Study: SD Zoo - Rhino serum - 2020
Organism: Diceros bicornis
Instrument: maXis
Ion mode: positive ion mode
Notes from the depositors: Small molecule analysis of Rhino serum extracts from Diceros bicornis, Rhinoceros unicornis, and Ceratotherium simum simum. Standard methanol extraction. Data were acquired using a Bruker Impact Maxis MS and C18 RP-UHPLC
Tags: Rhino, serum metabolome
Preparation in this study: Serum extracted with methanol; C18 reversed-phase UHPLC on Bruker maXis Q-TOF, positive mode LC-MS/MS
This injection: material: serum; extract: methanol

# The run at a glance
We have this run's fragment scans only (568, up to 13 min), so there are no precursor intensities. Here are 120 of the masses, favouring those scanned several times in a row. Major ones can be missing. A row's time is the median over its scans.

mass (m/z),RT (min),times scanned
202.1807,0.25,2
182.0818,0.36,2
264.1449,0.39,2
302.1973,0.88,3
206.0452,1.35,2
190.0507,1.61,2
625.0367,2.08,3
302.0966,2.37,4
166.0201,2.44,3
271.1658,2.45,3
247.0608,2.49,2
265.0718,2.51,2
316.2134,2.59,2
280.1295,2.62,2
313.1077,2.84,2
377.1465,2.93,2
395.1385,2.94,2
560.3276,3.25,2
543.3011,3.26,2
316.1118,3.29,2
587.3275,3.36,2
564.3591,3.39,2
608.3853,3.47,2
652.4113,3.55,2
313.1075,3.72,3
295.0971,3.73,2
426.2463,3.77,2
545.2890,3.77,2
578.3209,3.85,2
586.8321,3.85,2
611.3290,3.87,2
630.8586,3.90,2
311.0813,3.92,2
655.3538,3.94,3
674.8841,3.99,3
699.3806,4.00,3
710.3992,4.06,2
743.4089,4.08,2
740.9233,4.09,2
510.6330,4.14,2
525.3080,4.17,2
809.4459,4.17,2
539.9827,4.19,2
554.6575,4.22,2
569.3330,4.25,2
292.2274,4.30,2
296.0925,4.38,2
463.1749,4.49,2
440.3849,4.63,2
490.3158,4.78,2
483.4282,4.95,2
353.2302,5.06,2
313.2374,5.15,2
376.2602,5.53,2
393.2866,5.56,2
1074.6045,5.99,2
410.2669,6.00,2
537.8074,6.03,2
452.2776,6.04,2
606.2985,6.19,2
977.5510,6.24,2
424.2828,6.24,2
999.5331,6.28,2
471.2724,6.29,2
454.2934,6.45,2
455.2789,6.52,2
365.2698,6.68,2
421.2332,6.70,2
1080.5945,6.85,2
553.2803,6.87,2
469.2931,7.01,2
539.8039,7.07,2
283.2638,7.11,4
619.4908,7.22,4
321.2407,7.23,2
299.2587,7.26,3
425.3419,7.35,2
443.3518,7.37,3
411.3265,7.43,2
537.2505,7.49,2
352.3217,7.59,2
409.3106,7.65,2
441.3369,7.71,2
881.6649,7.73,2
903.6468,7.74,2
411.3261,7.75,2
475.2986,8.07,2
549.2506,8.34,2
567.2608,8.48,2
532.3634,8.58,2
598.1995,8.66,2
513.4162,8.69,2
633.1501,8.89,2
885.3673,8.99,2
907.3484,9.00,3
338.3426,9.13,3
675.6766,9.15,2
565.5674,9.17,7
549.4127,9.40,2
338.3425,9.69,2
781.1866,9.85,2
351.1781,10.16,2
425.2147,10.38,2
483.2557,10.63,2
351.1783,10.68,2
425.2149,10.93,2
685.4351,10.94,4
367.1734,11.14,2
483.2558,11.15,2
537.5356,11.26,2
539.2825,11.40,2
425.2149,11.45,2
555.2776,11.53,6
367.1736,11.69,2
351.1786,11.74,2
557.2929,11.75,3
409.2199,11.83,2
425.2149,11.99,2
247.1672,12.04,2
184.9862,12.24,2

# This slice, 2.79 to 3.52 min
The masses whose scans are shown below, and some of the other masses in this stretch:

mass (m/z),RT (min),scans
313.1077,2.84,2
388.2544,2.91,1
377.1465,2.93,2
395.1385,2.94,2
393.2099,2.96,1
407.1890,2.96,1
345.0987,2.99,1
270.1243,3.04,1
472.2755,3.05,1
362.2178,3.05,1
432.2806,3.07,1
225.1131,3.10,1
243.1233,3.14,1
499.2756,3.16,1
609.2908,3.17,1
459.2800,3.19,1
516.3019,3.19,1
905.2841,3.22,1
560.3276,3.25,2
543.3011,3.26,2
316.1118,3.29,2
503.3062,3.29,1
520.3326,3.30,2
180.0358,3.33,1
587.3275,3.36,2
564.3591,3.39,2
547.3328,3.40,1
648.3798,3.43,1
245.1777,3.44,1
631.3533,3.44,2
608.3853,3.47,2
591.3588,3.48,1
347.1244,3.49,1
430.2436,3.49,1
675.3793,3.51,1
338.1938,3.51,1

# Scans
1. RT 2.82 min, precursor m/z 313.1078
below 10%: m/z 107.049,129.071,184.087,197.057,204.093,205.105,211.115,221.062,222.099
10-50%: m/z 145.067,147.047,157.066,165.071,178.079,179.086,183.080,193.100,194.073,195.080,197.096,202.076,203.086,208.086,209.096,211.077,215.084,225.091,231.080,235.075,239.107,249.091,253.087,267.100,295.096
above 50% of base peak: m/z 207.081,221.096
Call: Ion C18H17O5+, likely [M+H]+ of C18H16O5; structure open. (p = 0.85).
Peaks: 107.049 C7H7O+; 129.071 C10H9+; 157.066 C11H9O+; 165.071 C13H9+; 178.079 C14H10+•; 179.086 C14H11+; 194.073 C14H10O+•; 197.096 C14H13O+; 203.086 C16H11+; 207.081 C15H11O+; 209.096 C15H13O+; 211.077 C14H11O2+; 221.062 C15H9O2+ (C3H8O3 lost); 221.096 C16H13O+ (C2H4O4 lost); 225.091 C15H13O2+ (C3H4O3 lost); 239.107 C16H15O2+ (C2H2O3 lost); 249.091 C17H13O2+ (CH2O2 + H2O lost); 253.087 C16H13O3+ (C2H4O2 lost)

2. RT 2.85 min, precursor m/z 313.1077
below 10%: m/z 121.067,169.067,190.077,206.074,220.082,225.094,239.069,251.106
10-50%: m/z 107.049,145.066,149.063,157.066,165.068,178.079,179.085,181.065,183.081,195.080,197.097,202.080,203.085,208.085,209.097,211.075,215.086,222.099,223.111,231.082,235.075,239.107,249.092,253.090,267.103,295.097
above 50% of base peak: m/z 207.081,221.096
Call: Ion C18H17O5+, likely [M+H]+ of C18H16O5; structure open. (p = 0.85).
Peaks: 107.049 C7H7O+; 145.066 C10H9O+; 157.066 C11H9O+; 178.079 C14H10+•; 181.065 C13H9O+; 183.081 C13H11O+; 197.097 C14H13O+; 207.081 C15H11O+; 209.097 C15H13O+; 215.086 C17H11+; 231.082 C17H11O+; 235.075 C16H11O2+ (C2H6O3 lost); 239.107 C16H15O2+ (C2H2O3 lost); 249.092 C17H13O2+ (CH2O2 + H2O lost); 267.103 C17H15O3+ (CH2O2 lost); 295.097 C18H15O4+ (H2O lost)

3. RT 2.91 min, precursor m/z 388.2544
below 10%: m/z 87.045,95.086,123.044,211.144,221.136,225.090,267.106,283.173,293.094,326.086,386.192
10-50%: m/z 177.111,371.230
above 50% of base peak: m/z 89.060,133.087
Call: [M+NH4]+ of C16H34O9, probably Octaethylene glycol, OCCOCCOCCOCCOCCOCCOCCOCCO. (p = 0.89).
Chance of each structure for C16H34O9 [M+NH4]+: Octaethylene glycol, OCCOCCOCCOCCOCCOCCOCCOCCO: 89%; something else: 11%
Peaks: 87.045 C4H7O2+; 89.060 C4H9O2+ (*CCOCCO); 95.086 C7H11+; 133.087 C6H13O3+ (*CCOCCOCCO); 371.230 C16H35O9+ (NH3 lost)

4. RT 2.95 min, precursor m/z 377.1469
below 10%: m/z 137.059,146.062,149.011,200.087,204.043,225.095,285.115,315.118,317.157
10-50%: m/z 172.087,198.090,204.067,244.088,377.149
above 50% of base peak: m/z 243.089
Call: [M+H]+ of C17H20N4O6, probably Riboflavin, Cc1cc2nc3c(=O)[nH]c(=O)nc-3n(CC(O)C(O)C(O)CO)c2cc1C. (p = 0.89). Class: Pteridines and derivatives.
Chance of each structure for C17H20N4O6 [M+H]+: Riboflavin, Cc1cc2nc3c(=O)[nH]c(=O)nc-3n(CC(O)C(O)C(O)CO)c2cc1C: 89%; something else: 11%
Peaks: 204.067 C11H10NO3+; 243.089 C12H11N4O2+ (*n1c2nc(=O)[nH]c(=O)c-2nc2cc(C)c(C)cc21); 244.088 C16H10N3+; 377.149 C17H21N4O6+ precursor

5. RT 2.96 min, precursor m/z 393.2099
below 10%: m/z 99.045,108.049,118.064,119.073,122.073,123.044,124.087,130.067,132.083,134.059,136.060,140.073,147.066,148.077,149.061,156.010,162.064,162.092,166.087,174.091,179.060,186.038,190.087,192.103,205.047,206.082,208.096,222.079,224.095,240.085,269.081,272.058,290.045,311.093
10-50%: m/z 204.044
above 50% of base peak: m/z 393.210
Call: Comes out with scan 3, and together they fit one molecule, C16H34O9, as [M+NH4]+ there and [M+Na]+ here. So this ion is probably C16H34NaO9+.

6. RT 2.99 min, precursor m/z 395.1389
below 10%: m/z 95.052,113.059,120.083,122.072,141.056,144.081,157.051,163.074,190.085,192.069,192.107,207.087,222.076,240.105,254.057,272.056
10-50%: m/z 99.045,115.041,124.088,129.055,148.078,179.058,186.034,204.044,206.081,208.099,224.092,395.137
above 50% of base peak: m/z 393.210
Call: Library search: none. No confident formula. Small ions: 144.081 C10H10N+, 99.045 C5H7O2+.

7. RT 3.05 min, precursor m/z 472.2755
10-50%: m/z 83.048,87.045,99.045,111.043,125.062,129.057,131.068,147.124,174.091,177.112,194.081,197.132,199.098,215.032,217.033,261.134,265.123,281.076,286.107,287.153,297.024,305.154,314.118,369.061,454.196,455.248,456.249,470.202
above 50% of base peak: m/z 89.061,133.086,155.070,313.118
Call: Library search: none. No confident formula. Small ions: 147.124 C5H15N4O+, 99.045 C5H7O2+, 89.061 C4H9O2+, 87.045 C4H7O2+. Often a marker: 89.061 (polyethylene glycol unit); isomers are possible.

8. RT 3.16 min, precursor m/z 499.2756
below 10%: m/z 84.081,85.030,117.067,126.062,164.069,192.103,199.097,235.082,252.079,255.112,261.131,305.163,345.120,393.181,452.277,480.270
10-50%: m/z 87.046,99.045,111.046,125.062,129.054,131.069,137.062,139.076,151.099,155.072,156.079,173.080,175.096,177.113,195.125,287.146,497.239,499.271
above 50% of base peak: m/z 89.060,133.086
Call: Best ion formula, uncertain: C22H43O12+. This ion alone may not settle the call. (p = 0.79).
Peaks: 89.060 C4H9O2+; 99.045 C5H7O2+; 133.086 C6H13O3+; 139.076 C8H11O2+; 155.072 C8H11O3+; 177.113 C8H17O4+; 195.125 C8H19O5+; 199.097 C10H15O4+; 235.082 C9H15O7+

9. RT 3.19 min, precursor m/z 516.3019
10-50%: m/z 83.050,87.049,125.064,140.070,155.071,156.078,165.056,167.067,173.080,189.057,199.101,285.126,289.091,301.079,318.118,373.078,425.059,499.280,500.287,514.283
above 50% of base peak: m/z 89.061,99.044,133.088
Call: Best ion formula, uncertain: C22H46NO12+. (p = 0.83).
Chance of each structure for C22H42O12 [M+NH4]+: OCCOCCOCCOCCOC1COC2C(OCCOCCOCCOCCO)COC12: 10%; O=C(CCCCC(=O)OCCOCCOCCOCCO)OCCOCCOCCOCCO: 8%; something else: 82%
Peaks: 83.050 C5H7O+; 89.061 C4H9O2+; 99.044 C5H7O2+; 140.070 C7H10NO2+; 155.071 C8H11O3+; 165.056 C9H9O3+; 301.079 C9H17O11+

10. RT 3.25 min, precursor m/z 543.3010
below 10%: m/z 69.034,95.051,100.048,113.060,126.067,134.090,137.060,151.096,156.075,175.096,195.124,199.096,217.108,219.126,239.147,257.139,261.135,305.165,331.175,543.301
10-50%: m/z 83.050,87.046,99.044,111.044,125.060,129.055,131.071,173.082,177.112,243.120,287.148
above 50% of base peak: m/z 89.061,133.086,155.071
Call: Ion C24H47O13+, likely [M+H]+ of C24H46O13; structure open. (p = 0.88).
Chance of each structure for C24H46O13 [M+H]+: OCCOCCOCCOCCOCCOC1COC2C(OCCOCCOCCOCCO)COC12 (in silico): 9%; O=C(O)CCCCC(=O)OCCOCCOCCOCCOCCOCCOCCOCCOCCO: 4%; something else: 87%
Peaks: 69.034 C4H5O+; 83.050 C5H7O+; 89.061 C4H9O2+; 99.044 C5H7O2+; 111.044 C6H7O2+; 113.060 C6H9O2+; 125.060 C7H9O2+; 129.055 C6H9O3+; 131.071 C6H11O3+; 133.086 C6H13O3+; 137.060 C8H9O2+; 151.096 C6H15O4+; 155.071 C8H11O3+; 173.082 C8H13O4+; 175.096 C8H15O4+; 177.112 C8H17O4+; 195.124 C8H19O5+; 217.108 C10H17O5+; 257.139 C13H21O5+; 261.135 C12H21O6+; 543.301 C24H47O13+ precursor

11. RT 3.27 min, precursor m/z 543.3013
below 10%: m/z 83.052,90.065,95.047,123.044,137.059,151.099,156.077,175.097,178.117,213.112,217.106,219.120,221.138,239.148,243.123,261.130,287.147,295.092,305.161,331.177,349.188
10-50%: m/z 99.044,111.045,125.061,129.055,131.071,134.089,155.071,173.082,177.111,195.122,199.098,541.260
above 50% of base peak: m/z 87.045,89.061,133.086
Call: Ion C24H47O13+, likely [M+H]+ of C24H46O13; structure open. (p = 0.88).
Chance of each structure for C24H46O13 [M+H]+: OCCOCCOCCOCCOCCOC1COC2C(OCCOCCOCCOCCO)COC12 (in silico): 9%; O=C(O)CCCCC(=O)OCCOCCOCCOCCOCCOCCOCCOCCOCCO: 4%; something else: 87%
Peaks: 87.045 C4H7O2+; 89.061 C4H9O2+; 99.044 C5H7O2+; 111.045 C6H7O2+; 123.044 C7H7O2+; 125.061 C7H9O2+; 129.055 C6H9O3+; 131.071 C6H11O3+; 133.086 C6H13O3+; 155.071 C8H11O3+; 173.082 C8H13O4+; 175.097 C8H15O4+; 199.098 C10H15O4+; 243.123 C12H19O5+; 261.130 C19H17O+; 305.161 C14H25O7+; 349.188 C16H29O8+

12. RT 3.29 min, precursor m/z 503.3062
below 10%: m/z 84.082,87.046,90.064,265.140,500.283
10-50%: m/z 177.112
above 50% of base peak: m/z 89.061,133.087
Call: undecaethylene glycol, C22H46O12, [M+H]+, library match (level 2). SMILES OCCOCCOCCOCCOCCOCCOCCOCCOCCOCCOCCO.
Peaks: 89.061 C4H9O2+ (*CCOCCO); 133.087 C6H13O3+ (*CCOCCOCCO); 177.112 C8H17O4+ (*CCOCCOCCOCCO)

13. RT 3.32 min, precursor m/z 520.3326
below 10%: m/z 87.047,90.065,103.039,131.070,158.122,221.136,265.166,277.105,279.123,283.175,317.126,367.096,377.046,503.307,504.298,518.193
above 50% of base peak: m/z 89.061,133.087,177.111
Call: Appears at about the same time as scan 12, and the two masses fit one molecule, C22H46O12, as [M+H]+ there and [M+NH4]+ here. [M+NH4]+ of C22H46O12, probably undecaethylene glycol, OCCOCCOCCOCCOCCOCCOCCOCCOCCOCCOCCO. A better scan would help confirm this. (p = 0.76).
Chance of each structure for C22H46O12 [M+NH4]+: undecaethylene glycol, OCCOCCOCCOCCOCCOCCOCCOCCOCCOCCOCCO: 76%; CCOC(O)COCCOCCOCCOCCOCCOCCOCCOCCOCCO: 8%; something else: 16%
Peaks: 89.061 C4H9O2+ (*CCOCCO); 103.039 C4H7O3+; 133.087 C6H13O3+ (*CCOCCOCCO); 265.166 C12H25O6+ (*CCOCCOCCOCCOCCOCCO); 279.123 C15H19O5+; 503.307 C22H47O12+ (NH3 lost)

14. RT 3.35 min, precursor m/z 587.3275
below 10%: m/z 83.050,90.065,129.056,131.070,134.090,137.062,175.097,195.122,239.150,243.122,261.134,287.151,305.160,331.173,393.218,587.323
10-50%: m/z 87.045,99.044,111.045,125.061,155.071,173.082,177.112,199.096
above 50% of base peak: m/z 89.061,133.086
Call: Ion C26H51O14+, likely [M+H]+ of C26H50O14; structure open. (p = 0.71).
Peaks: 83.050 C5H7O+; 87.045 C4H7O2+; 89.061 C4H9O2+; 99.044 C5H7O2+; 111.045 C6H7O2+; 125.061 C7H9O2+; 129.056 C6H9O3+; 131.070 C6H11O3+; 133.086 C6H13O3+; 155.071 C8H11O3+; 173.082 C8H13O4+; 175.097 C8H15O4+; 177.112 C8H17O4+; 239.150 C10H23O6+; 261.134 C12H21O6+; 287.151 C14H23O6+; 305.160 C14H25O7+

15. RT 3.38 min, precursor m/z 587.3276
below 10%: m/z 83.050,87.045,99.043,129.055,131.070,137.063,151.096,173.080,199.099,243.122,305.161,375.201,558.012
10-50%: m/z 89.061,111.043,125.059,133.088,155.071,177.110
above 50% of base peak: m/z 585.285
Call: Best ion formula, uncertain: C26H51O14+. A better scan would help confirm this.

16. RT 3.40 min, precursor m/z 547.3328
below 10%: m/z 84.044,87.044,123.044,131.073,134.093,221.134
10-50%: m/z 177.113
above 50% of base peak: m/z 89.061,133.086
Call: [M+H]+ of C24H50O13, probably dodecaethylene glycol, OCCOCCOCCOCCOCCOCCOCCOCCOCCOCCOCCOCCO. (p = 0.81). Class: Organooxygen compounds.
Chance of each structure for C24H50O13 [M+H]+: dodecaethylene glycol, OCCOCCOCCOCCOCCOCCOCCOCCOCCOCCOCCOCCO: 81%; something else: 19%
Peaks: 87.044 C4H7O2+; 89.061 C4H9O2+ (*CCOCCO); 133.086 C6H13O3+ (*CCOCCOCCO); 177.113 C8H17O4+ (*CCOCCOCCOCCO); 221.134 C17H17+

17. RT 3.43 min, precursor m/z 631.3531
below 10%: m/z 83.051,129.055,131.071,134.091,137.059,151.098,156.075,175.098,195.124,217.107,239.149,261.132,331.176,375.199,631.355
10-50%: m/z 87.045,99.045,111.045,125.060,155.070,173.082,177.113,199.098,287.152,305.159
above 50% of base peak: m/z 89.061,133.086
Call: Ion C28H55O15+, likely [M+H]+ of C28H54O15; structure open. (p = 0.75).
Chance of each structure for C28H54O15 [M+H]+: OCCOCCOCCOCCOCCOCCOC1COC2C(OCCOCCOCCOCCOCCO)COC12 (in silico): 5%; O=C(O)CCCCC(=O)OCCOCCOCCOCCOCCOCCOCCOCCOCCOCCOCCO: 4%; O=C(CCCCC(=O)OCCOCCOCCOCCOCCOCCO)OCCOCCOCCOCCOCCO (in silico): 3%; something else: 88%
Peaks: 87.045 C4H7O2+; 89.061 C4H9O2+; 99.045 C5H7O2+; 111.045 C6H7O2+; 125.060 C7H9O2+; 129.055 C6H9O3+; 131.071 C6H11O3+; 133.086 C6H13O3+; 151.098 C6H15O4+; 155.070 C8H11O3+; 173.082 C8H13O4+; 175.098 C8H15O4+; 177.113 C8H17O4+; 195.124 C8H19O5+; 199.098 C10H15O4+; 287.152 C14H23O6+; 305.159 C14H25O7+; 331.176 C16H27O7+; 631.355 C28H55O15+ precursor

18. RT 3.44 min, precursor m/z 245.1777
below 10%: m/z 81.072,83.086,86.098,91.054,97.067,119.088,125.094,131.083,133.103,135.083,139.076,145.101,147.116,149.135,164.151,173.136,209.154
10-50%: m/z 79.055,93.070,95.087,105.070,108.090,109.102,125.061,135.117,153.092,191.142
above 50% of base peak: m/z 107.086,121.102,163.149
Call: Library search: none. No confident formula. Small ions: 109.102 C8H13+, 95.087 C7H11+.

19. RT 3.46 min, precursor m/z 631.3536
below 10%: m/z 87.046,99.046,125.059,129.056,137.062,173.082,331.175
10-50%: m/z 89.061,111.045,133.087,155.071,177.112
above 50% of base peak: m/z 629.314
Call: Best ion formula, uncertain: C28H55O15+. A better scan would help confirm this.

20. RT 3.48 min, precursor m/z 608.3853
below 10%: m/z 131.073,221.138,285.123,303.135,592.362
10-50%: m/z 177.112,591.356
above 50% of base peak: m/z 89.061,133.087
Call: [M+NH4]+ of C26H54O14, probably HO-PEG13-OH, OCCOCCOCCOCCOCCOCCOCCOCCOCCOCCOCCOCCOCCO. (p = 0.84).
Chance of each structure for C26H54O14 [M+NH4]+: HO-PEG13-OH, OCCOCCOCCOCCOCCOCCOCCOCCOCCOCCOCCOCCOCCO: 84%; something else: 16%
Peaks: 89.061 C4H9O2+ (*CCOCCO); 133.087 C6H13O3+ (*CCOCCOCCO)

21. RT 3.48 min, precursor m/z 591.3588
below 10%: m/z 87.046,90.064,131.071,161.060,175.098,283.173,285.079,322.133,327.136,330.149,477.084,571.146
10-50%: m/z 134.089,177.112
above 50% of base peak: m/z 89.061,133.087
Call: Appears at about the same time as scan 20, and the two masses fit one molecule, C26H54O14, as [M+NH4]+ there and [M+H]+ here. [M+H]+ of C26H54O14: HO-PEG13-OH, OCCOCCOCCOCCOCCOCCOCCOCCOCCOCCOCCOCCOCCO. (p = 0.92). Class: Organooxygen compounds.
Chance of each structure for C26H54O14 [M+H]+: HO-PEG13-OH, OCCOCCOCCOCCOCCOCCOCCOCCOCCOCCOCCOCCOCCO: 92%; something else: 8%
Peaks: 89.061 C4H9O2+ (*CCOCCO); 131.071 C6H11O3+; 133.087 C6H13O3+ (*CCOCCOCCO); 161.060 C10H9O2+; 175.098 C8H15O4+; 177.112 C8H17O4+ (*CCOCCOCCOCCO)

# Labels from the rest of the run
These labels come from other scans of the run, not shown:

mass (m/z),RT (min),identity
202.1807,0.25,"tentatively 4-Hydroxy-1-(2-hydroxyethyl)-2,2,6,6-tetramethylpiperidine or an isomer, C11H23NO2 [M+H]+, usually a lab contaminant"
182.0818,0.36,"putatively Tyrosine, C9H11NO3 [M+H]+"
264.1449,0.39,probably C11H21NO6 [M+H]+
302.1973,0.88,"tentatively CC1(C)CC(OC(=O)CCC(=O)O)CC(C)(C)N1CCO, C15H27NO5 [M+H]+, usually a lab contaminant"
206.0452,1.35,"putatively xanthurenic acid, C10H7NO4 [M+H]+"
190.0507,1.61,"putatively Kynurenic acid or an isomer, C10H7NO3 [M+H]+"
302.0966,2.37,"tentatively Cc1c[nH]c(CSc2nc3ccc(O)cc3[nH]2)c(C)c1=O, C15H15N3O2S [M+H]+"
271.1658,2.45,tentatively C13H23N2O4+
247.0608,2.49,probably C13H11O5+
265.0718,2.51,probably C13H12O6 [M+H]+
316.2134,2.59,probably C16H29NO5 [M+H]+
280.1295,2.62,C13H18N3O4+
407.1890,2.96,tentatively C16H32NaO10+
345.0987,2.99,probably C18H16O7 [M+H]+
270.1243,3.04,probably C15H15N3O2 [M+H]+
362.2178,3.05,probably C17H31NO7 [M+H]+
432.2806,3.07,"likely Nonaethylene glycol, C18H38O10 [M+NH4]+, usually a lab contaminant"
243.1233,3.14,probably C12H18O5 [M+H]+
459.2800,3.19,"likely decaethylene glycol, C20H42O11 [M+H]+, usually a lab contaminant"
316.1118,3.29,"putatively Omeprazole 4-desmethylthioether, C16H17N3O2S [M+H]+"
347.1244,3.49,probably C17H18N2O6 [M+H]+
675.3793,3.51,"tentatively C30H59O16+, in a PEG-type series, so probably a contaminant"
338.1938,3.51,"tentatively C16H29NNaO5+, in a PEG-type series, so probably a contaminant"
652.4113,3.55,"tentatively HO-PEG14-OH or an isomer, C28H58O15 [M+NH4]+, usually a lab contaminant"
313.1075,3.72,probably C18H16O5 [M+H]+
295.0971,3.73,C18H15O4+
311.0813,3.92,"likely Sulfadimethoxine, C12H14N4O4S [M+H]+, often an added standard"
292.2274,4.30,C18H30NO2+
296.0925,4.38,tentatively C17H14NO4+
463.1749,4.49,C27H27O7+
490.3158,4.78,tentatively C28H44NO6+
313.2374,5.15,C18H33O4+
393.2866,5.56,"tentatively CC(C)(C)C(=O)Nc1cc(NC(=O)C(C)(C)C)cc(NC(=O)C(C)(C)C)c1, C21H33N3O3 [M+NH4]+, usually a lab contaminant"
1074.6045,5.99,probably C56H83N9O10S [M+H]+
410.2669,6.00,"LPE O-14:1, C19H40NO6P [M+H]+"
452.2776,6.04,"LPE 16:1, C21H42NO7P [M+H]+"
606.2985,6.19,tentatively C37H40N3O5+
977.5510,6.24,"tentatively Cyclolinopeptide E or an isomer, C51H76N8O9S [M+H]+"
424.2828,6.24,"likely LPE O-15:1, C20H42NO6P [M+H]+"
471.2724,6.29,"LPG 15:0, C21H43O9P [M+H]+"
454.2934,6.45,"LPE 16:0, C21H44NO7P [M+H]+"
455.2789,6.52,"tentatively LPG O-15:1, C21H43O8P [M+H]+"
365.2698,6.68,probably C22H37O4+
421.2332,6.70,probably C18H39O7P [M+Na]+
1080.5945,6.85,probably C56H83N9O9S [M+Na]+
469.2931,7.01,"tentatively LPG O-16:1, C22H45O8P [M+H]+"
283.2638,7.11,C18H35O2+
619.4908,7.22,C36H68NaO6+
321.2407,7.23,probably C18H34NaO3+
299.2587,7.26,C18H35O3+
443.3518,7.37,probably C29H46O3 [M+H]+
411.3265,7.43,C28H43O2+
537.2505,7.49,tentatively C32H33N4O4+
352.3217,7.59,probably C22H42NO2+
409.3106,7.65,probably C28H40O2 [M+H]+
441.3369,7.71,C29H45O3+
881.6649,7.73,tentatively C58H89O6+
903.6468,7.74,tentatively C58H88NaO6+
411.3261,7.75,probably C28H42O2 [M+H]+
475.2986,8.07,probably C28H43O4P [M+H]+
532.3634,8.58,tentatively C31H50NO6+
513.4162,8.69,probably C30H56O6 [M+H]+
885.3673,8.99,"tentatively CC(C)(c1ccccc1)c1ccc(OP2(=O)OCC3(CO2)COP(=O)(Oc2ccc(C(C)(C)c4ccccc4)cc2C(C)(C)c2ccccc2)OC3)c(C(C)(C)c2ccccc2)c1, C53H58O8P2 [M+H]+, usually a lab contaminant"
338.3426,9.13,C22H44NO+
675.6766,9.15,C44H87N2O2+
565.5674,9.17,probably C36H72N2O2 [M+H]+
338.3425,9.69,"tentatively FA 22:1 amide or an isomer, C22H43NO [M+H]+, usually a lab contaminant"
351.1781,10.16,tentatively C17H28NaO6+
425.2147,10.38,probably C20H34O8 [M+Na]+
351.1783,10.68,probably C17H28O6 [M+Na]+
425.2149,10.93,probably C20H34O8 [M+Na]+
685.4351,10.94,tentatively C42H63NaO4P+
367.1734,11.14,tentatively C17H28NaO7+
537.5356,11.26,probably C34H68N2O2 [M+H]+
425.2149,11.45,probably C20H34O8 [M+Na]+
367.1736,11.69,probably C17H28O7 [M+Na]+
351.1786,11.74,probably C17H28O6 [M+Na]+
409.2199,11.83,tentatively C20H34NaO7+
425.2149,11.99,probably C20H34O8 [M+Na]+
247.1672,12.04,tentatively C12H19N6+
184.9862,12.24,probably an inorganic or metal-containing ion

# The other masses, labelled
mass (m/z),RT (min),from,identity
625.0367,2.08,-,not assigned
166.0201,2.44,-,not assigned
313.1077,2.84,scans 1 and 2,probably C18H16O5 [M+H]+
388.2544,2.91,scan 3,"likely Octaethylene glycol, C16H34O9 [M+NH4]+, usually a lab contaminant"
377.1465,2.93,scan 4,"likely Riboflavin, C17H20N4O6 [M+H]+"
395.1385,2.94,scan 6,not assigned
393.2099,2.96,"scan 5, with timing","probably [M+Na]+ of the molecule that gives 388.2544 (likely Octaethylene glycol), usually a lab contaminant"
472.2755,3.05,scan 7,not assigned
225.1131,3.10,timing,probably [M+H-H2O]+ of the molecule that gives 243.1233 (C12H18O5)
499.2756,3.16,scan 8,"tentatively C22H43O12+, in a PEG-type series, so probably a contaminant"
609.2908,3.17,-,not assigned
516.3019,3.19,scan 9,tentatively C22H46NO12+
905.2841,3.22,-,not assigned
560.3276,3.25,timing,"probably [M+NH4]+ of the molecule that gives 543.3011 (C24H46O13), in a PEG-type series, so probably a contaminant"
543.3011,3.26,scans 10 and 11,"probably C24H46O13 [M+H]+, in a PEG-type series, so probably a contaminant"
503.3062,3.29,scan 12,"putatively undecaethylene glycol, C22H46O12 [M+H]+, usually a lab contaminant"
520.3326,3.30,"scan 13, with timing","probably [M+NH4]+ of the molecule that gives 503.3062 (putatively undecaethylene glycol), usually a lab contaminant"
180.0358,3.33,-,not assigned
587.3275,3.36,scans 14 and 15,"probably C26H50O14 [M+H]+, in a PEG-type series, so probably a contaminant"
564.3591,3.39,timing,"probably [M+NH4]+ of the molecule that gives 547.3328 (likely dodecaethylene glycol), usually a lab contaminant"
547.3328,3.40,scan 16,"likely dodecaethylene glycol, C24H50O13 [M+H]+, usually a lab contaminant"
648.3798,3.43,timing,"probably [M+NH4]+ of the molecule that gives 631.3533 (C28H54O15), in a PEG-type series, so probably a contaminant"
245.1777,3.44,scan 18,not assigned
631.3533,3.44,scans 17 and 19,"probably C28H54O15 [M+H]+, in a PEG-type series, so probably a contaminant"
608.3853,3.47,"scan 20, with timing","probably [M+NH4]+ of the molecule that gives 591.3588 (HO-PEG13-OH), usually a lab contaminant"
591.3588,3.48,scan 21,"HO-PEG13-OH, C26H54O14 [M+H]+, usually a lab contaminant"
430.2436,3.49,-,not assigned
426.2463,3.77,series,"likely an ethoxylated polymer, one of a series 44.026 Da apart in neutral mass"
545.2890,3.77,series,"likely an ethoxylated polymer, one of a series 44.026 Da apart in neutral mass"
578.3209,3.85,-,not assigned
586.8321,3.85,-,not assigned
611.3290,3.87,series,"likely an ethoxylated polymer, one of a series 44.026 Da apart in neutral mass"
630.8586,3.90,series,"likely an ethoxylated polymer, one of a series 44.026 Da apart in neutral mass"
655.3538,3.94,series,"likely an ethoxylated polymer, one of a series 44.026 Da apart in neutral mass"
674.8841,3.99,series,"likely an ethoxylated polymer, one of a series 44.026 Da apart in neutral mass"
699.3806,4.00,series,"likely an ethoxylated polymer, one of a series 44.026 Da apart in neutral mass"
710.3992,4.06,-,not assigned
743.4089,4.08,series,"likely an ethoxylated polymer, one of a series 44.026 Da apart in neutral mass"
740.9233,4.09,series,"likely an ethoxylated polymer, one of a series 44.026 Da apart in neutral mass"
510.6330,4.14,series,"likely an ethoxylated polymer, one of a series 44.026 Da apart in neutral mass"
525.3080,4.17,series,"likely an ethoxylated polymer, one of a series 44.026 Da apart in neutral mass"
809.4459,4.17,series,"likely an ethoxylated polymer, one of a series 44.026 Da apart in neutral mass"
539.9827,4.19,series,"likely an ethoxylated polymer, one of a series 44.026 Da apart in neutral mass"
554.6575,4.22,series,"likely an ethoxylated polymer, one of a series 44.026 Da apart in neutral mass"
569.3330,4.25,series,"likely an ethoxylated polymer, one of a series 44.026 Da apart in neutral mass"
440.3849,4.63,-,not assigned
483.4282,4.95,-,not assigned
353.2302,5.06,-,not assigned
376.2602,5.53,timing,"probably [M+H]+ of the molecule that gives 393.2866 (C21H33N3O3), usually a lab contaminant"
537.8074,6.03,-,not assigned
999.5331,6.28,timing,probably [M+Na]+ of the molecule that gives 977.5510 (tentatively Cyclolinopeptide E or an isomer)
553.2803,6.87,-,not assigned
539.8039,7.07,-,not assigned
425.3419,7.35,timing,probably [M+H-H2O]+ of the molecule that gives 443.3518 (C29H46O3)
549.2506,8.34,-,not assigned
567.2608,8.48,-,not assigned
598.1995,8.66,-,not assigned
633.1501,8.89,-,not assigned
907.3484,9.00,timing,"probably [M+Na]+ of the molecule that gives 885.3673 (C53H58O8P2), usually a lab contaminant"
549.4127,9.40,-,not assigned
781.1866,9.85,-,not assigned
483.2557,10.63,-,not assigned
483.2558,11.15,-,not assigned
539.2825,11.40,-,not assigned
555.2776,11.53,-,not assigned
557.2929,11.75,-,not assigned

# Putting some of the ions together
- At 2.91 min, 2 masses probably come from one molecule, likely Octaethylene glycol (C16H34O9), usually a lab contaminant: 388.2544 [M+NH4]+ and 393.2099 [M+Na]+.
- At 3.14 min, 2 masses probably come from one molecule, C12H18O5: 243.1233 [M+H]+ and 225.1131 [M+H-H2O]+.
- At 3.26 min, 2 masses probably come from one molecule, C24H46O13, in a PEG-type series, so probably a contaminant: 543.3011 [M+H]+ and 560.3276 [M+NH4]+.
- At 3.29 min, 2 masses probably come from one molecule, putatively undecaethylene glycol (C22H46O12), usually a lab contaminant: 503.3062 [M+H]+ and 520.3326 [M+NH4]+.
- At 3.40 min, 2 masses probably come from one molecule, likely dodecaethylene glycol (C24H50O13), usually a lab contaminant: 547.3328 [M+H]+ and 564.3591 [M+NH4]+.
- At 3.44 min, 2 masses probably come from one molecule, C28H54O15, in a PEG-type series, so probably a contaminant: 631.3533 [M+H]+ and 648.3798 [M+NH4]+.
- At 3.48 min, 2 masses probably come from one molecule, HO-PEG13-OH (C26H54O14), usually a lab contaminant: 591.3588 [M+H]+ and 608.3853 [M+NH4]+.
- At 5.56 min, 2 masses probably come from one molecule, tentatively CC(C)(C)C(=O)Nc1cc(NC(=O)C(C)(C)C)cc(NC(=O)C(C)(C)C)c1 (C21H33N3O3), usually a lab contaminant: 393.2866 [M+NH4]+ and 376.2602 [M+H]+.
- At 6.24 min, 2 masses probably come from one molecule, tentatively Cyclolinopeptide E or an isomer (C51H76N8O9S): 977.5510 [M+H]+ and 999.5331 [M+Na]+.
- At 7.37 min, 2 masses probably come from one molecule, C29H46O3: 443.3518 [M+H]+ and 425.3419 [M+H-H2O]+.
- At 8.99 min, 2 masses probably come from one molecule, tentatively CC(C)(c1ccccc1)c1ccc(OP2(=O)OCC3(CO2)COP(=O)(Oc2ccc(C(C)(C)c4ccccc4)cc2C(C)(C)c2ccccc2)OC3)c(C(C)(C)c2ccccc2)c1 (C53H58O8P2), usually a lab contaminant: 885.3673 [M+H]+ and 907.3484 [M+Na]+.